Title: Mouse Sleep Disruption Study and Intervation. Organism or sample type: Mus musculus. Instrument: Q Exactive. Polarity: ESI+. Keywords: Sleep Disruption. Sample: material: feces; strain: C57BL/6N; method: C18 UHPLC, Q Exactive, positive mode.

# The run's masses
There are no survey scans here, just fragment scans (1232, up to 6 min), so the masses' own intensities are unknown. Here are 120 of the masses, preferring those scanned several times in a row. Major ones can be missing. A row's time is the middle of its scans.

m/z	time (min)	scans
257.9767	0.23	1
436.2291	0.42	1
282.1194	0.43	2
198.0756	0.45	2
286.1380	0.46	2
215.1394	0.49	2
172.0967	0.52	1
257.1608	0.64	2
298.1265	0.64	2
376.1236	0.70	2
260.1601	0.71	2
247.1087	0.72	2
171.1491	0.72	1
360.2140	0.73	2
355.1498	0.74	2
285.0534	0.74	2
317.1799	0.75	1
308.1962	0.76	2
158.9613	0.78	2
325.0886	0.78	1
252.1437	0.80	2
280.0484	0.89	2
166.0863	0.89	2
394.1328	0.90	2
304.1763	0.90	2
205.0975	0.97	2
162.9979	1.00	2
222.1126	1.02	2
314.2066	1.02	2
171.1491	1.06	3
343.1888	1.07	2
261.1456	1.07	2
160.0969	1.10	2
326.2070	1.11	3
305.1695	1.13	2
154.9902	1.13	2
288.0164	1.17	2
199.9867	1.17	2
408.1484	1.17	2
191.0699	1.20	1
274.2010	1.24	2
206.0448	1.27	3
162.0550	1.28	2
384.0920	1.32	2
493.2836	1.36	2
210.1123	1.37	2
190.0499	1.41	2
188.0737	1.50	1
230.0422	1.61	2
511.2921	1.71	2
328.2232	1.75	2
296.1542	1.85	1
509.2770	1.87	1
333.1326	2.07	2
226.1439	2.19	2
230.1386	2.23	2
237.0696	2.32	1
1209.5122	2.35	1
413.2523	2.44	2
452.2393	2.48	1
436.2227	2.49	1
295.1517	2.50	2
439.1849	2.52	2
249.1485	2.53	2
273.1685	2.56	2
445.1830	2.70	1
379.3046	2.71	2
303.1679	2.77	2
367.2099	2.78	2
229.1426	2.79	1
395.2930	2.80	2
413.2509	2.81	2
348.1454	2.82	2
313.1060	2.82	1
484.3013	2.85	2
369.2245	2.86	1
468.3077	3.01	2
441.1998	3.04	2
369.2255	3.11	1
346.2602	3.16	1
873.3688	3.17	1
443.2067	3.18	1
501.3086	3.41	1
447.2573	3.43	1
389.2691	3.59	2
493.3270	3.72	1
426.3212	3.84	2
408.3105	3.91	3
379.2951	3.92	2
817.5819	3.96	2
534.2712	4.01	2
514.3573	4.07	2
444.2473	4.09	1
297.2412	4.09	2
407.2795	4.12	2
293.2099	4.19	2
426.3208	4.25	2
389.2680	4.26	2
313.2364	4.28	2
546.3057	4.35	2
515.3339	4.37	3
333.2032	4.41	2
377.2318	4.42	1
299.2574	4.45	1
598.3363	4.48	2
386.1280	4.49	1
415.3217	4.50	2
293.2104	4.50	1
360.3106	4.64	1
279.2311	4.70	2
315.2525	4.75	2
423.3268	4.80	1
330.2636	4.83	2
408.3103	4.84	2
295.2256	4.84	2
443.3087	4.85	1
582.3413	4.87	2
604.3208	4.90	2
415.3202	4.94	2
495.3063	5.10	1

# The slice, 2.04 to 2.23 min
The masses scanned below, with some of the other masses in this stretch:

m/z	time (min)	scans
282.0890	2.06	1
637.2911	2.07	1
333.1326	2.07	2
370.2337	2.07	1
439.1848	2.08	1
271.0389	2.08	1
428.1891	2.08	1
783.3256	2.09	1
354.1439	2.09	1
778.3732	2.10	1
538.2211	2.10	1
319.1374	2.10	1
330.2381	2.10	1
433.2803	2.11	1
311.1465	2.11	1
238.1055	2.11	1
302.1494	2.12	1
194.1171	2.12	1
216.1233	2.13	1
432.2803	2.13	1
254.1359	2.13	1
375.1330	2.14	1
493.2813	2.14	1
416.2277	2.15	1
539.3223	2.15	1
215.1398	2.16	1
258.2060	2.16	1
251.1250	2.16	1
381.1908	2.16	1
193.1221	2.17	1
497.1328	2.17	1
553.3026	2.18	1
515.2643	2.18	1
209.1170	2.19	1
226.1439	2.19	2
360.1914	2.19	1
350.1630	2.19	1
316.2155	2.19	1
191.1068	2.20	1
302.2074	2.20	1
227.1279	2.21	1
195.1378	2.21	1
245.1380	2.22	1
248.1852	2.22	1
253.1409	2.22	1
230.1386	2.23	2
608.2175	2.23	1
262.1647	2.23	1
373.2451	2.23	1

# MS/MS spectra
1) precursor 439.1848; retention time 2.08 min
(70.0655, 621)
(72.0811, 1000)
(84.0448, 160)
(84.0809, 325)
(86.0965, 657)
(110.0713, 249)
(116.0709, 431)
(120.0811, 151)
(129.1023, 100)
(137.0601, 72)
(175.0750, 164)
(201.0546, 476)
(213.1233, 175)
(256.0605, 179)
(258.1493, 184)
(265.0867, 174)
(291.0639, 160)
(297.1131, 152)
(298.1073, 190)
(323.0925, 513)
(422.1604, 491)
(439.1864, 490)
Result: Ion formula probably C24H27N2O6+. This ion alone may not settle the call. Confidence 0.58.
Annotated peaks: 439.1864: C24H27N2O6+ (precursor); 422.1604: C24H24NO6+ loss of NH3; 323.0925: C19H15O5+; 298.1073: C17H16NO4+; 297.1131: C18H17O4+; 291.0639: C18H11O4+; 265.0867: C17H13O3+; 258.1493: C16H20NO2+; 256.0605: C14H10NO4+; 213.1233: C10H17N2O3+; 201.0546: C12H9O3+; 175.0750: C11H11O2+; 137.0601: C8H9O2+; 129.1023: C6H13N2O+; 120.0811: C8H10N+; 116.0709: C5H10NO2+; 86.0965: C5H12N+; 84.0809: C5H10N+; 84.0448: C4H6NO+; 72.0811: C4H10N+; 70.0655: C4H8N+

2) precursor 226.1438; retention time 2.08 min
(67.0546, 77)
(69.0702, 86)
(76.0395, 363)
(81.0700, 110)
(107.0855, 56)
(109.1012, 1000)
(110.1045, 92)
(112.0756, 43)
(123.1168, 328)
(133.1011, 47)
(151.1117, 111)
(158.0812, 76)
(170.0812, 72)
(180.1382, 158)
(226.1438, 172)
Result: Ion formula C12H20NO3+; adduct and structure open. Confidence 1.00. Class: Carboxylic acids and derivatives.
Annotated peaks: 226.1438: C12H20NO3+ (precursor); 180.1382: C11H18NO+ loss of CH2O2; 170.0812: C8H12NO3+ loss of C4H8; 158.0812: C7H12NO3+ loss of C5H8; 151.1117: C10H15O+ loss of C2H5NO2; 133.1011: C10H13+ loss of C2H7NO3; 123.1168: C9H15+; 112.0756: C6H10NO+; 109.1012: C8H13+; 107.0855: C8H11+; 81.0700: C6H9+; 76.0395: C2H6NO2+; 69.0702: C5H9+; 67.0546: C5H7+

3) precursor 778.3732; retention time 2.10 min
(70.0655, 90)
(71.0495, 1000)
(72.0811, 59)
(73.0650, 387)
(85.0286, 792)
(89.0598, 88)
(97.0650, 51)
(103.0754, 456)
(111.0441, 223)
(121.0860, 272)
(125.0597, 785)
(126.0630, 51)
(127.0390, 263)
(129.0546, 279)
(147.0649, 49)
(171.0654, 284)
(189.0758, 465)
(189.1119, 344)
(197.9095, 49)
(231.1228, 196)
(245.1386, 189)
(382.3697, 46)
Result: By mass alone: 121.0860 C5H13O3+, 111.0441 C6H7O2+, 103.0754 C5H11O2+, 97.0650 C6H9O+, 89.0598 C4H9O2+, 85.0286 C4H5O2+, 73.0650 C4H9O+, 72.0811 C4H10N+, 71.0495 C4H7O+, 70.0655 C4H8N+.

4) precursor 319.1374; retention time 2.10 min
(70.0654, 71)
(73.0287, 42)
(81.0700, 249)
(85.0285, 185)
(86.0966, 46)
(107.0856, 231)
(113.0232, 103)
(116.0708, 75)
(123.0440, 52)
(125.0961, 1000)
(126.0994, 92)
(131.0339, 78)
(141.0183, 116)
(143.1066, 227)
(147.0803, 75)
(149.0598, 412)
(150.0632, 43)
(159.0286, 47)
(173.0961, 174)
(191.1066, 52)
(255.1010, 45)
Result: Ion formula C14H23O8+; adduct and structure open. Confidence 0.99.
Annotated peaks: 191.1066: C12H15O2+; 173.0961: C12H13O+; 159.0286: C6H7O5+; 149.0598: C9H9O2+; 147.0803: C10H11O+; 143.1066: C8H15O2+; 141.0183: C6H5O4+; 131.0339: C5H7O4+; 125.0961: C8H13O+; 123.0440: C7H7O2+; 113.0232: C5H5O3+; 107.0856: C8H11+; 85.0285: C4H5O2+; 81.0700: C6H9+; 73.0287: C3H5O2+

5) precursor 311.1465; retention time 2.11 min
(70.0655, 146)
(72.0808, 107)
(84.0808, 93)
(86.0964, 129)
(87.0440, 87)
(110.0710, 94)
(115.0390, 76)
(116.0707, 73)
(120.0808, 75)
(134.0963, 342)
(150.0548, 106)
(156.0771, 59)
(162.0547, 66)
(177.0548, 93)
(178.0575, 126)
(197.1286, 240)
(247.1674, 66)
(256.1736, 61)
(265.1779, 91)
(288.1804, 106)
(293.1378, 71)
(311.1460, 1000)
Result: Ranked ion formulas (unconfirmed): C12H19N6O4+, score 0.60. If right, neutral C12H18N6O4, [M+H]+. Assuming C12H19N6O4+: assigned ions: 197.1286 C10H17N2O2+, 162.0547 C9H8NO2+, 156.0771 C6H10N3O2+, 150.0548 C8H8NO2+, 134.0963 C9H12N+, 120.0808 C8H10N+, 116.0707 C5H10NO2+, 115.0390 C5H7O3+, 110.0710 C5H8N3+, 87.0440 C4H7O2+, 86.0964 C5H12N+, 84.0808 C5H10N+, 72.0808 C4H10N+, 70.0655 C4H8N+.

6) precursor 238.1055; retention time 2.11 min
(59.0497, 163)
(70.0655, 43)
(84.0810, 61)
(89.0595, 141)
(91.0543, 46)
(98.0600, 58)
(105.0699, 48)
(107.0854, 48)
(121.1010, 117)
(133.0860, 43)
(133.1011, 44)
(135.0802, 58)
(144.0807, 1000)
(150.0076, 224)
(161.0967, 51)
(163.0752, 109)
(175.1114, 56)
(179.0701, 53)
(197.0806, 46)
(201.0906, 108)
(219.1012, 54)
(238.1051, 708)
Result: Ion C10H17NNaO4+, likely [M+Na]+ of C10H17NO4; structure open. This ion alone may not settle the call. Confidence 0.72.
Annotated peaks: 238.1051: C10H17NNaO4+ (precursor); 197.0806: C10H13O4+; 179.0701: C10H11O3+; 163.0752: C10H11O2+; 144.0807: C10H10N+; 135.0802: C9H11O+; 133.0860: C6H13O3+; 121.1010: C9H13+; 107.0854: C8H11+; 105.0699: C8H9+; 98.0600: C5H8NO+; 91.0543: C7H7+; 89.0595: C4H9O2+; 84.0810: C5H10N+; 70.0655: C4H8N+; 59.0497: C3H7O+

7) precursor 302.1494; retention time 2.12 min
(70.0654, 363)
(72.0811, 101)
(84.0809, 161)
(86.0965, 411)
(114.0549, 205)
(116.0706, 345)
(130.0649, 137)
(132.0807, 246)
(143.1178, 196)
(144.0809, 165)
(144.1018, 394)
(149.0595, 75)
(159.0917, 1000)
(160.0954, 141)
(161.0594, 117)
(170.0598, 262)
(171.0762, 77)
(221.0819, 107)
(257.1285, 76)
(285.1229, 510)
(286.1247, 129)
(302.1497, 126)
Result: Likely trp-pro, NC(Cc1c[nH]c2ccccc12)C(=O)N1CCCC1C(=O)O or a close isomer (C16H19N3O3, [M+H]+). Confidence 0.77. Class: Carboxylic acids and derivatives.
Annotated peaks: 302.1497: C16H20N3O3+ (precursor); 285.1229: C16H17N2O3+ loss of NH3; 257.1285: C15H17N2O2+ loss of CH3NO; 171.0762: C7H11N2O3+; 170.0598: C11H8NO+; 161.0594: C10H9O2+; 159.0917: C10H11N2+; 149.0595: C9H9O2+; 144.1018: C7H14NO2+; 144.0809: C10H10N+; 143.1178: C7H15N2O+; 132.0807: C9H10N+; 130.0649: C9H8N+; 116.0706: C5H10NO2+; 114.0549: C5H8NO2+; 86.0965: C5H12N+; 84.0809: C5H10N+; 72.0811: C4H10N+; 70.0654: C4H8N+

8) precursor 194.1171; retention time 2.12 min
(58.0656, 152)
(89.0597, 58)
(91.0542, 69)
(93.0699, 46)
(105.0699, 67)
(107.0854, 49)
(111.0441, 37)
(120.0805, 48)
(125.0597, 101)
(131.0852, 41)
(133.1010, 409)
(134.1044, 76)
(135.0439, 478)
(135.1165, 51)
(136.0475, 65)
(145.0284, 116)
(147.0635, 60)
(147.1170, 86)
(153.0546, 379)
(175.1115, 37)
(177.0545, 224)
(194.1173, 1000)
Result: Ion C11H16NO2+, likely [M+H]+ of C11H15NO2; structure open. Confidence 0.76.
Annotated peaks: 194.1173: C11H16NO2+ (precursor); 135.1165: C10H15+ loss of CHNO2; 135.0439: C8H7O2+ loss of C3H9N; 133.1010: C10H13+ loss of CH3NO2; 131.0852: C10H11+ loss of CH5NO2; 125.0597: C7H9O2+ loss of C4H7N; 120.0805: C8H10N+ loss of C3H6O2; 111.0441: C6H7O2+ loss of C5H9N; 107.0854: C8H11+ loss of C3H5NO2; 105.0699: C8H9+ loss of C3H7NO2; 93.0699: C7H9+; 91.0542: C7H7+; 58.0656: C3H8N+

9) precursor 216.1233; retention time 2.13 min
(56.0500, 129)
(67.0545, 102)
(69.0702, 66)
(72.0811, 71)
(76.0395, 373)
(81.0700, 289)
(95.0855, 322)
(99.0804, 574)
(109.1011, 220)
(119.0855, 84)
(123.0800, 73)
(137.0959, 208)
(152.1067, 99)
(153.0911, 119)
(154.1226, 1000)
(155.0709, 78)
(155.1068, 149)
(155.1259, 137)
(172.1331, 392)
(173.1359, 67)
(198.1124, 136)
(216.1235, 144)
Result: Comes out with scan 6, and together they fit one molecule, C10H17NO4, as [M+Na]+ there and [M+H]+ here. The ion is then C10H18NO4+.
Annotated peaks: 216.1235: C10H18NO4+ (precursor); 198.1124: C10H16NO3+ loss of H2O; 172.1331: C9H18NO2+ loss of CO2; 155.1068: C9H15O2+ loss of CH3NO2; 155.0709: C8H11O3+ loss of C2H7NO; 154.1226: C9H16NO+ loss of CH2O3; 153.0911: C9H13O2+ loss of CH5NO2; 152.1067: C9H14NO+ loss of CH2O2 + H2O; 137.0959: C9H13O+ loss of CH5NO3; 123.0800: C8H11O+ loss of C2H7NO3; 119.0855: C9H11+; 109.1011: C8H13+; 99.0804: C6H11O+; 95.0855: C7H11+; 81.0700: C6H9+; 76.0395: C2H6NO2+; 72.0811: C4H10N+; 69.0702: C5H9+; 67.0545: C5H7+; 56.0500: C3H6N+

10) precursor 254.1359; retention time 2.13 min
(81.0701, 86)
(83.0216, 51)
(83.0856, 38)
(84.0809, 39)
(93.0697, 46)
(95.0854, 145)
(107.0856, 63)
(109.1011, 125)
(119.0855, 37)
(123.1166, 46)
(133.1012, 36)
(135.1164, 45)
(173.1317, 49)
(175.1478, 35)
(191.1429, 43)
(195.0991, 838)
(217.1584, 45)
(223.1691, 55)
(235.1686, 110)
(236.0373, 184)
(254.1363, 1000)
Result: Ion formula probably C11H21NNaO4+. This ion alone may not settle the call. Confidence 0.85.
Annotated peaks: 254.1363: C11H21NNaO4+ (precursor); 195.0991: C9H16NaO3+ loss of C2H5NO; 135.1164: C10H15+; 133.1012: C10H13+; 123.1166: C9H15+; 119.0855: C9H11+; 109.1011: C8H13+; 107.0856: C8H11+; 95.0854: C7H11+; 93.0697: C7H9+; 84.0809: C5H10N+; 83.0856: C6H11+; 81.0701: C6H9+

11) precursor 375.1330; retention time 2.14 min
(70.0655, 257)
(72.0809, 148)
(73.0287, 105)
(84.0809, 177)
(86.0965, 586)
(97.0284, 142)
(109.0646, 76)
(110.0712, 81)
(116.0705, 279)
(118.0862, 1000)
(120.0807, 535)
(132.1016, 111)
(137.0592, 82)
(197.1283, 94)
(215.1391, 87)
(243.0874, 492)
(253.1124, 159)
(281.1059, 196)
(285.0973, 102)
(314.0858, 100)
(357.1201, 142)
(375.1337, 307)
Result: Ranked ion formulas (unconfirmed): C14H23N4O6S+, score 0.23. By mass alone: 120.0807 C8H10N+, 118.0862 C5H12NO2+, 116.0705 C5H10NO2+, 110.0712 C5H8N3+, 86.0965 C5H12N+, 84.0809 C5H10N+, 73.0287 C3H5O2+, 72.0809 C4H10N+, 70.0655 C4H8N+. Commonly read as 120.0807 (phenylalanine immonium), 86.0965 (leucine or isoleucine immonium), 84.0809 (lysine or pipecolate immonium), though other structures fit.

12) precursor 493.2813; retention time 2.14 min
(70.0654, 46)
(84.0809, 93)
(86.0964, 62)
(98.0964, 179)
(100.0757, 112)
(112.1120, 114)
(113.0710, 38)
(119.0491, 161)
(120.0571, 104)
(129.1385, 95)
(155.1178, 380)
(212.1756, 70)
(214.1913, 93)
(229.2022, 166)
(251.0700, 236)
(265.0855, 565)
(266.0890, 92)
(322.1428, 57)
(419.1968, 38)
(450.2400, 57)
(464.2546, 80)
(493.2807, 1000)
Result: [M+H]+ of C28H36N4O4; a weak lead is O=C1C2c3cc(ccc3OC2c2ccc(O)cc2)C2CC(O)=NCCCN1CCCCNCCCN2 or something close to it. Confidence 0.51. Class: 2-arylbenzofuran flavonoids.
Chance of each structure for C28H36N4O4 [M+H]+: O=C1C2c3cc(ccc3OC2c2ccc(O)cc2)C2CC(O)=NCCCN1CCCCNCCCN2 0.35; O=C1CC2NCCCNCCCCN(CCCN1)C(=O)C=Cc1ccc(O)c(c1)Oc1ccc2cc1 0.12; O=C1CC2NCCCNCCCCN(CCCN1)C(=O)C1c3c(cccc32)OC1c1ccc(O)cc1 0.11; O=C1CC2NCCCCNCCCN(CCCN1)C(=O)C1c3cc2ccc3OC1c1ccc(O)cc1 0.06; not listed 0.36
Annotated peaks: 493.2807: C28H37N4O4+ (precursor); 464.2546: C27H34N3O4+ loss of CH3N; 450.2400: C26H32N3O4+ loss of C2H5N; 419.1968: C25H27N2O4+ loss of C3H10N2; 322.1428: C20H20NO3+; 265.0855: C17H13O3+; 251.0700: C16H11O3+; 229.2022: C11H25N4O+; 214.1913: C11H24N3O+; 212.1756: C11H22N3O+; 155.1178: C8H15N2O+; 129.1385: C7H17N2+; 120.0571: C8H8O+•; 119.0491: C8H7O+; 113.0710: C5H9N2O+; 112.1120: C7H14N+; 100.0757: C5H10NO+; 98.0964: C6H12N+; 86.0964: C5H12N+; 84.0809: C5H10N+; 70.0654: C4H8N+

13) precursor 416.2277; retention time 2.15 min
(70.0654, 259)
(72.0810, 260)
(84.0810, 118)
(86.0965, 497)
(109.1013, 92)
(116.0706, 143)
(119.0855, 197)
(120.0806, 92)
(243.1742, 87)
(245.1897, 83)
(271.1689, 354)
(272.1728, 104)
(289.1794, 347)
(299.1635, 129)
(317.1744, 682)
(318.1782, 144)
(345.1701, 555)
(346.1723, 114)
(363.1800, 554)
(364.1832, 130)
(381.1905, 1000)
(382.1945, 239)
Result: Ion formula C20H34NO8+; adduct and structure open. Confidence 0.99.
Annotated peaks: 381.1905: C20H29O7+ loss of H2O + NH3; 363.1800: C20H27O6+ loss of 2 H2O + NH3; 345.1701: C20H25O5+; 317.1744: C19H25O4+; 299.1635: C19H23O3+; 289.1794: C18H25O3+; 271.1689: C18H23O2+; 245.1897: C17H25O+; 243.1742: C17H23O+; 119.0855: C9H11+; 109.1013: C8H13+

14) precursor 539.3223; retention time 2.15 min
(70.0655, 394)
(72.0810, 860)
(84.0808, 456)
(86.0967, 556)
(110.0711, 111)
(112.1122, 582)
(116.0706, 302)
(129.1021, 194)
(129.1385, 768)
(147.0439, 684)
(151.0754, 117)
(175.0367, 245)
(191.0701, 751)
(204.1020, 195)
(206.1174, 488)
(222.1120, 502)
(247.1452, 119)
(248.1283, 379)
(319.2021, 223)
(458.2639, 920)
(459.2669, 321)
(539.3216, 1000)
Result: Ion C30H43N4O5+, likely [M+H]+ of C30H42N4O5; structure open. Confidence 0.80.
Chance of each structure for C30H42N4O5 [M+H]+: COc1ccc(C=CC(=O)N2CCCCNCCCNC(c3ccc(O)cc3)CC(=O)NCCC2)cc1OC (in silico) 0.11; not listed 0.89
Annotated peaks: 539.3216: C30H43N4O5+ (precursor); 458.2639: C25H36N3O5+ loss of C5H7N; 319.2021: C18H27N2O3+; 248.1283: C14H18NO3+; 247.1452: C14H19N2O2+; 222.1120: C12H16NO3+; 206.1174: C12H16NO2+; 204.1020: C12H14NO2+; 191.0701: C11H11O3+; 175.0367: C8H5N3O2+•; 151.0754: C9H11O2+; 147.0439: C9H7O2+; 129.1385: C7H17N2+; 129.1021: C6H13N2O+; 116.0706: C5H10NO2+; 112.1122: C7H14N+; 110.0711: C5H8N3+; 86.0967: C5H12N+; 84.0808: C5H10N+; 72.0810: C4H10N+; 70.0655: C4H8N+

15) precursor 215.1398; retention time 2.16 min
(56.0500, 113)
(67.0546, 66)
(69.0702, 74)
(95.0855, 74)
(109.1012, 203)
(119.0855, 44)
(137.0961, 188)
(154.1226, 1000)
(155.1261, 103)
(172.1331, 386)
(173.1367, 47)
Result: Likely Dethiobiotin, CC1NC(=O)NC1CCCCCC(=O)O (C10H18N2O3, [M+H]+). Confidence 0.78.
Chance of each structure for C10H18N2O3 [M+H]+: Dethiobiotin, CC1NC(=O)NC1CCCCCC(=O)O 0.78; not listed 0.22
Annotated peaks: 172.1331: C9H18NO2+ loss of HNCO; 154.1226: C9H16NO+ loss of CH3NO2; 137.0961: C9H13O+ loss of CH6N2O2; 119.0855: C9H11+; 109.1012: C8H13+; 95.0855: C7H11+; 69.0702: C5H9+; 67.0546: C5H7+; 56.0500: C3H6N+

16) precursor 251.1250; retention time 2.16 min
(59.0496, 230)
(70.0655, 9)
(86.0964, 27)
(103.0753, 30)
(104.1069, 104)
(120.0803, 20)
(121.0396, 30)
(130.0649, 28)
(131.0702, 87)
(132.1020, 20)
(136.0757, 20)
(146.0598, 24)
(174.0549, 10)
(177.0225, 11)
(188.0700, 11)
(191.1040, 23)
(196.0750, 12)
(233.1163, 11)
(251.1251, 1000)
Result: By mass alone: 132.1020 C6H14NO2+, 130.0649 C9H8N+, 120.0803 C8H10N+, 104.1069 C5H14NO+, 86.0964 C5H12N+, 59.0496 C3H7O+. Commonly read as 104.1069 (choline), though other structures fit.

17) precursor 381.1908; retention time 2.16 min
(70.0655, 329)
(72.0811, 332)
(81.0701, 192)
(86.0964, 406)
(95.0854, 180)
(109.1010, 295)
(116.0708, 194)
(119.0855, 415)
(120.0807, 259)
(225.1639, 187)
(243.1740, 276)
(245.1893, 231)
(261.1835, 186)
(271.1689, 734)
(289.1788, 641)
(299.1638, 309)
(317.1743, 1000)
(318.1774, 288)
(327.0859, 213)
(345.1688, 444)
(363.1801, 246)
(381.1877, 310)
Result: Ranked ion formulas (unconfirmed): C21H25N4O3+, score 0.16. Neutral losses: H2O to 363.1801, 2 H2O to 345.1688, CH2O2 + H2O to 317.1743. By mass alone: 120.0807 C8H10N+, 119.0855 C9H11+, 116.0708 C5H10NO2+, 109.1010 C8H13+, 95.0854 C7H11+, 86.0964 C5H12N+, 81.0701 C6H9+, 72.0811 C4H10N+, 70.0655 C4H8N+. Commonly read as 120.0807 (phenylalanine immonium), 86.0964 (leucine or isoleucine immonium), 70.0655 (proline immonium), though other structures fit.

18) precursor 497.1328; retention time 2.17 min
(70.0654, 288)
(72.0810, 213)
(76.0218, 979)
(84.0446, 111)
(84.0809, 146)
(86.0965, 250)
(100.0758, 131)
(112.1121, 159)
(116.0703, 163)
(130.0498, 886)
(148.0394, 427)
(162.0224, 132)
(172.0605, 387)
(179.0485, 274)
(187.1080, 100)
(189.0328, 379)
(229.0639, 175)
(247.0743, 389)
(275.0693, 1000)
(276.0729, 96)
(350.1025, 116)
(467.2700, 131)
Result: Ion C20H25N4O9S+, likely [M+H]+ of C20H24N4O9S; structure open. Confidence 0.81.
Chance of each structure for C20H24N4O9S [M+H]+: CC(=O)NC(CCC(=O)NC(CSC(=O)c1ccccc1NC=O)C(=O)NCC(=O)O)C(=O)O (in silico) 0.17; not listed 0.83
Annotated peaks: 350.1025: C12H20N3O7S+; 187.1080: C8H15N2O3+; 172.0605: C7H10NO4+; 162.0224: C5H8NO3S+; 148.0394: C8H6NO2+; 130.0498: C5H8NO3+; 116.0703: C5H10NO2+; 112.1121: C7H14N+; 100.0758: C5H10NO+; 86.0965: C5H12N+; 84.0809: C5H10N+; 84.0446: C4H6NO+; 76.0218: C2H6NS+; 72.0810: C4H10N+; 70.0654: C4H8N+

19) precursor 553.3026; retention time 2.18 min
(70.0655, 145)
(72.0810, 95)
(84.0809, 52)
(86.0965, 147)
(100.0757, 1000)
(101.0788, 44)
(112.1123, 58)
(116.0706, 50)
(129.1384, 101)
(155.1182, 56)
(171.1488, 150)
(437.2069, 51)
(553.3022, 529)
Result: By mass alone: 155.1182 C8H15N2O+, 129.1384 C7H17N2+, 112.1123 C7H14N+, 86.0965 C5H12N+, 84.0809 C5H10N+, 72.0810 C4H10N+, 70.0655 C4H8N+.

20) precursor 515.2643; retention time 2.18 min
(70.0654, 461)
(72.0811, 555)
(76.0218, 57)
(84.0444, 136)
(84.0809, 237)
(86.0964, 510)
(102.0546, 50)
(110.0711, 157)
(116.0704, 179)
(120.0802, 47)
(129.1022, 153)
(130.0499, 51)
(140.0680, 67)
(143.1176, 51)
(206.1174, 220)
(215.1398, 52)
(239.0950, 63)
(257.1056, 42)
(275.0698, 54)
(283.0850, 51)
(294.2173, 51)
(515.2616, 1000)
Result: Comes out with scan 12, and together they fit one molecule, C28H36N4O4, as [M+H]+ there and [M+Na]+ here. The ion is then C28H36N4NaO4+.
Annotated peaks: 515.2616: C28H36N4NaO4+ (precursor); 294.2173: C16H28N3O2+; 275.0698: C18H11O3+; 257.1056: C16H14N2Na+; 239.0950: C15H13NO2+•; 206.1174: C12H16NO2+; 143.1176: C7H15N2O+; 140.0680: C5H11NNaO2+; 130.0499: C5H8NO3+; 129.1022: C6H13N2O+; 120.0802: C8H10N+; 116.0704: C5H10NO2+; 110.0711: C5H8N3+; 102.0546: C4H8NO2+; 86.0964: C5H12N+; 84.0809: C5H10N+; 84.0444: C4H6NO+; 72.0811: C4H10N+; 70.0654: C4H8N+

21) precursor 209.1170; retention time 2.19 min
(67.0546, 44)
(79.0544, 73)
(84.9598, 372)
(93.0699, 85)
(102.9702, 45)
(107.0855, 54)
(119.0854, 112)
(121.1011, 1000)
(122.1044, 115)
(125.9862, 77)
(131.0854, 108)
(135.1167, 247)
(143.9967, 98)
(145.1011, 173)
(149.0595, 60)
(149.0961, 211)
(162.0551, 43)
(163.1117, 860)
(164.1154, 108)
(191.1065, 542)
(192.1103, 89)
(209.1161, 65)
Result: Ion formula C12H17O3+; adduct and structure open. Confidence 1.00.
Annotated peaks: 209.1161: C12H17O3+ (precursor); 191.1065: C12H15O2+ loss of H2O; 163.1117: C11H15O+ loss of CH2O2; 149.0961: C10H13O+ loss of C2H4O2; 149.0595: C9H9O2+ loss of C3H8O; 145.1011: C11H13+ loss of CH2O2 + H2O; 135.1167: C10H15+ loss of C2H2O3; 131.0854: C10H11+ loss of C2H6O3; 121.1011: C9H13+ loss of C3H4O3; 119.0854: C9H11+ loss of C3H6O3; 107.0855: C8H11+; 93.0699: C7H9+; 79.0544: C6H7+; 67.0546: C5H7+

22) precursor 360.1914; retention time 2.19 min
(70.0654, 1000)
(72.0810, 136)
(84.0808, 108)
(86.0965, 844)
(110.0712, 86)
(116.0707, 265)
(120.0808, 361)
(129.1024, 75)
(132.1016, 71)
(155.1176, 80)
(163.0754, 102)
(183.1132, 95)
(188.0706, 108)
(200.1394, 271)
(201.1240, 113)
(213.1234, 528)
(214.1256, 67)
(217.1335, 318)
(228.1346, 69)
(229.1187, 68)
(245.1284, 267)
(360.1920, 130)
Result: Likely Phe-Pro-Pro, NC(Cc1ccccc1)C(=O)N1CCCC1C(=O)N1CCCC1C(=O)O or a close isomer (C19H25N3O4, [M+H]+). Confidence 0.75. Class: Polypeptides.
Annotated peaks: 360.1920: C19H26N3O4+ (precursor); 245.1284: C14H17N2O2+; 229.1187: C10H17N2O4+; 228.1346: C10H18N3O3+; 217.1335: C13H17N2O+; 213.1234: C10H17N2O3+; 201.1240: C9H17N2O3+; 200.1394: C9H18N3O2+; 188.0706: C11H10NO2+; 183.1132: C9H15N2O2+; 163.0754: C10H11O2+; 155.1176: C8H15N2O+; 132.1016: C6H14NO2+; 129.1024: C6H13N2O+; 120.0808: C8H10N+; 116.0707: C5H10NO2+; 110.0712: C5H8N3+; 86.0965: C5H12N+; 84.0808: C5H10N+; 72.0810: C4H10N+; 70.0654: C4H8N+

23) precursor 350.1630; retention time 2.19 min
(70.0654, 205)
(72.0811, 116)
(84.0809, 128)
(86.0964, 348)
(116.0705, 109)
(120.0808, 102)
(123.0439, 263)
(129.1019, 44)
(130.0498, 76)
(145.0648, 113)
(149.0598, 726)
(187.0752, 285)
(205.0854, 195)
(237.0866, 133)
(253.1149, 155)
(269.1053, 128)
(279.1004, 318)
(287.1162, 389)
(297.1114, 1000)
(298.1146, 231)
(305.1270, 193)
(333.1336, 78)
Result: By mass alone: 130.0498 C5H8NO3+, 120.0808 C8H10N+, 116.0705 C5H10NO2+, 86.0964 C5H12N+, 84.0809 C5H10N+, 72.0811 C4H10N+, 70.0654 C4H8N+. Commonly read as 86.0964 (leucine or isoleucine immonium), 70.0654 (proline immonium), though other structures fit.

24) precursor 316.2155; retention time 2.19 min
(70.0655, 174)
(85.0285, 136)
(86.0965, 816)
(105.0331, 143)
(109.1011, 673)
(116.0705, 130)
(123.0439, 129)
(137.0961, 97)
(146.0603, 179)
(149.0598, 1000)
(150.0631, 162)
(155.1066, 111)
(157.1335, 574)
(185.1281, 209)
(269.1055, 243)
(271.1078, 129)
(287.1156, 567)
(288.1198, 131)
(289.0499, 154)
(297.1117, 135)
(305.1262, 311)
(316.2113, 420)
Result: By mass alone: 116.0705 C5H10NO2+, 109.1011 C8H13+, 86.0965 C5H12N+, 85.0285 C4H5O2+, 70.0655 C4H8N+. Commonly read as 86.0965 (leucine or isoleucine immonium), 70.0655 (proline immonium), though other structures fit.

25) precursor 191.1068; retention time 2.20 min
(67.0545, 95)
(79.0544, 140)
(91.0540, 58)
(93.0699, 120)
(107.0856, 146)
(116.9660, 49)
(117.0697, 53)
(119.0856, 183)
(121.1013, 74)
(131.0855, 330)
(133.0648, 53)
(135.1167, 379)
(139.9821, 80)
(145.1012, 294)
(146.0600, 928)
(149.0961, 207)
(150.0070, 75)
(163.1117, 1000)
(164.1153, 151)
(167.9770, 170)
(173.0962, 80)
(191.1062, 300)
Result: Ion formula C12H15O2+; adduct and structure open. Confidence 0.99.
Annotated peaks: 191.1062: C12H15O2+ (precursor); 173.0962: C12H13O+ loss of H2O; 163.1117: C11H15O+ loss of CO; 149.0961: C10H13O+ loss of C2H2O; 145.1012: C11H13+ loss of CH2O2; 135.1167: C10H15+ loss of C2O2; 133.0648: C9H9O+ loss of C3H6O; 131.0855: C10H11+ loss of C2H4O2; 121.1013: C9H13+ loss of C3H2O2; 119.0856: C9H11+ loss of C3H4O2; 117.0697: C9H9+ loss of C3H6O2; 107.0856: C8H11+ loss of C4H4O2; 93.0699: C7H9+ loss of C5H6O2; 91.0540: C7H7+; 79.0544: C6H7+; 67.0545: C5H7+

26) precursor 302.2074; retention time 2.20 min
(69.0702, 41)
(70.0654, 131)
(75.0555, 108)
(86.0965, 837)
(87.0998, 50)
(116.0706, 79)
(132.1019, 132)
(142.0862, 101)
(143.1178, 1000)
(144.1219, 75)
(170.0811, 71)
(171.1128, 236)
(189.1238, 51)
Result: Ion C14H28N3O4+, likely [M+H]+ of C14H27N3O4; structure open. Confidence 0.98.
Chance of each structure for C14H27N3O4 [M+H]+: Gly-Ile-Ile, CCC(C)C(NC(=O)C(NC(=O)CN)C(C)CC)C(=O)O 0.17; Gly-Leu-Ile, CCC(C)C(NC(=O)C(CC(C)C)NC(=O)CN)C(=O)O 0.05; Gly-Ile-Leu, CCC(C)C(NC(=O)CN)C(=O)NC(CC(C)C)C(=O)O 0.04; not listed 0.74
Annotated peaks: 189.1238: C8H17N2O3+; 171.1128: C8H15N2O2+; 170.0811: C8H12NO3+; 143.1178: C7H15N2O+; 142.0862: C7H12NO2+; 132.1019: C6H14NO2+; 116.0706: C5H10NO2+; 86.0965: C5H12N+; 75.0555: C2H7N2O+; 70.0654: C4H8N+; 69.0702: C5H9+

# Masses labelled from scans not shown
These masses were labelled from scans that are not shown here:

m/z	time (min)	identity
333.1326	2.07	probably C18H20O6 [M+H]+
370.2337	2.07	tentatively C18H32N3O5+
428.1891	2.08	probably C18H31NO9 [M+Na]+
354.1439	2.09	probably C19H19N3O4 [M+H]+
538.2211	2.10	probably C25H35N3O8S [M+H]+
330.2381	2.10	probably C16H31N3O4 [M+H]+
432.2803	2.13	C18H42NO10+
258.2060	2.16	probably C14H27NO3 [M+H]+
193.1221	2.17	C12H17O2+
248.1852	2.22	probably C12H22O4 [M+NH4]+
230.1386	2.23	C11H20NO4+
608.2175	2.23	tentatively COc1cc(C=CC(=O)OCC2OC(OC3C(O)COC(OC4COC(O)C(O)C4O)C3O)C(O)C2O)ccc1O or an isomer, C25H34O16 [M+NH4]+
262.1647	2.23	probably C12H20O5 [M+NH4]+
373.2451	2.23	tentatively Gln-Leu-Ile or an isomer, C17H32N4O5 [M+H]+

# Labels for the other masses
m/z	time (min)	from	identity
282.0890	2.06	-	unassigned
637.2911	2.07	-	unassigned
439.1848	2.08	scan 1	tentatively C24H27N2O6+
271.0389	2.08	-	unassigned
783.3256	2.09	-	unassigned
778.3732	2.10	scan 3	unassigned
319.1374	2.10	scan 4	C14H23O8+
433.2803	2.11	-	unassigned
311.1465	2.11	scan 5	unassigned
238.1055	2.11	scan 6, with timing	probably [M+Na]+ of the molecule that gives 216.1233 (C10H17NO4)
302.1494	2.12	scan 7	likely trp-pro or an isomer, C16H19N3O3 [M+H]+
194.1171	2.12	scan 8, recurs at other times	probably C11H15NO2 [M+H]+ (perhaps background, or a peak's tail)
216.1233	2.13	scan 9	probably C10H17NO4 [M+H]+
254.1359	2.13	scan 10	tentatively C11H21NNaO4+
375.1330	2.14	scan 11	unassigned
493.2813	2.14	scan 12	tentatively O=C1C2c3cc(ccc3OC2c2ccc(O)cc2)C2CC(O)=NCCCN1CCCCNCCCN2 or an isomer, C28H36N4O4 [M+H]+
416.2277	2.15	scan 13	C20H34NO8+
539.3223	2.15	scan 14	probably C30H42N4O5 [M+H]+
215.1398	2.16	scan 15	likely Dethiobiotin, C10H18N2O3 [M+H]+
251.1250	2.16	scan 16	unassigned
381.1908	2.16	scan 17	unassigned
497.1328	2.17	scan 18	probably C20H24N4O9S [M+H]+
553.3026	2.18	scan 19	unassigned
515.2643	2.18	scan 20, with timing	probably [M+Na]+ of the molecule that gives 493.2813 (C28H36N4O4)
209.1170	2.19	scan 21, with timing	probably [M+H-2H2O]+ of the molecule that gives 262.1647 (C12H20O5)
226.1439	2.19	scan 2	C12H20NO3+
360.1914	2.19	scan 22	likely Phe-Pro-Pro or an isomer, C19H25N3O4 [M+H]+
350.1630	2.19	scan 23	unassigned
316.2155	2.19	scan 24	unassigned
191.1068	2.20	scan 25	C12H15O2+
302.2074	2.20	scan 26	probably C14H27N3O4 [M+H]+
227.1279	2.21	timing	probably [M+H-H2O]+ of the molecule that gives 262.1647 (C12H20O5)
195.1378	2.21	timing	probably [M+H-2H2O]+ of the molecule that gives 248.1852 (C12H22O4)
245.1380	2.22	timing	probably [M+H]+ of the molecule that gives 262.1647 (C12H20O5)
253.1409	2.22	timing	probably [M+Na]+ of the molecule that gives 248.1852 (C12H22O4)

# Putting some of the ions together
- At 2.13 min, 2 masses probably come from one molecule, C10H17NO4: 216.1233 [M+H]+ and 238.1055 [M+Na]+.
- At 2.14 min, 2 masses probably come from one molecule, tentatively O=C1C2c3cc(ccc3OC2c2ccc(O)cc2)C2CC(O)=NCCCN1CCCCNCCCN2 or an isomer (C28H36N4O4): 493.2813 [M+H]+ and 515.2643 [M+Na]+.
- At 2.22 min, 3 masses probably come from one molecule, C12H22O4: 248.1852 [M+NH4]+, 253.1409 [M+Na]+ and 195.1378 [M+H-2H2O]+.
- At 2.23 min, 4 masses probably come from one molecule, C12H20O5: 262.1647 [M+NH4]+, 245.1380 [M+H]+, 227.1279 [M+H-H2O]+ and 209.1170 [M+H-2H2O]+.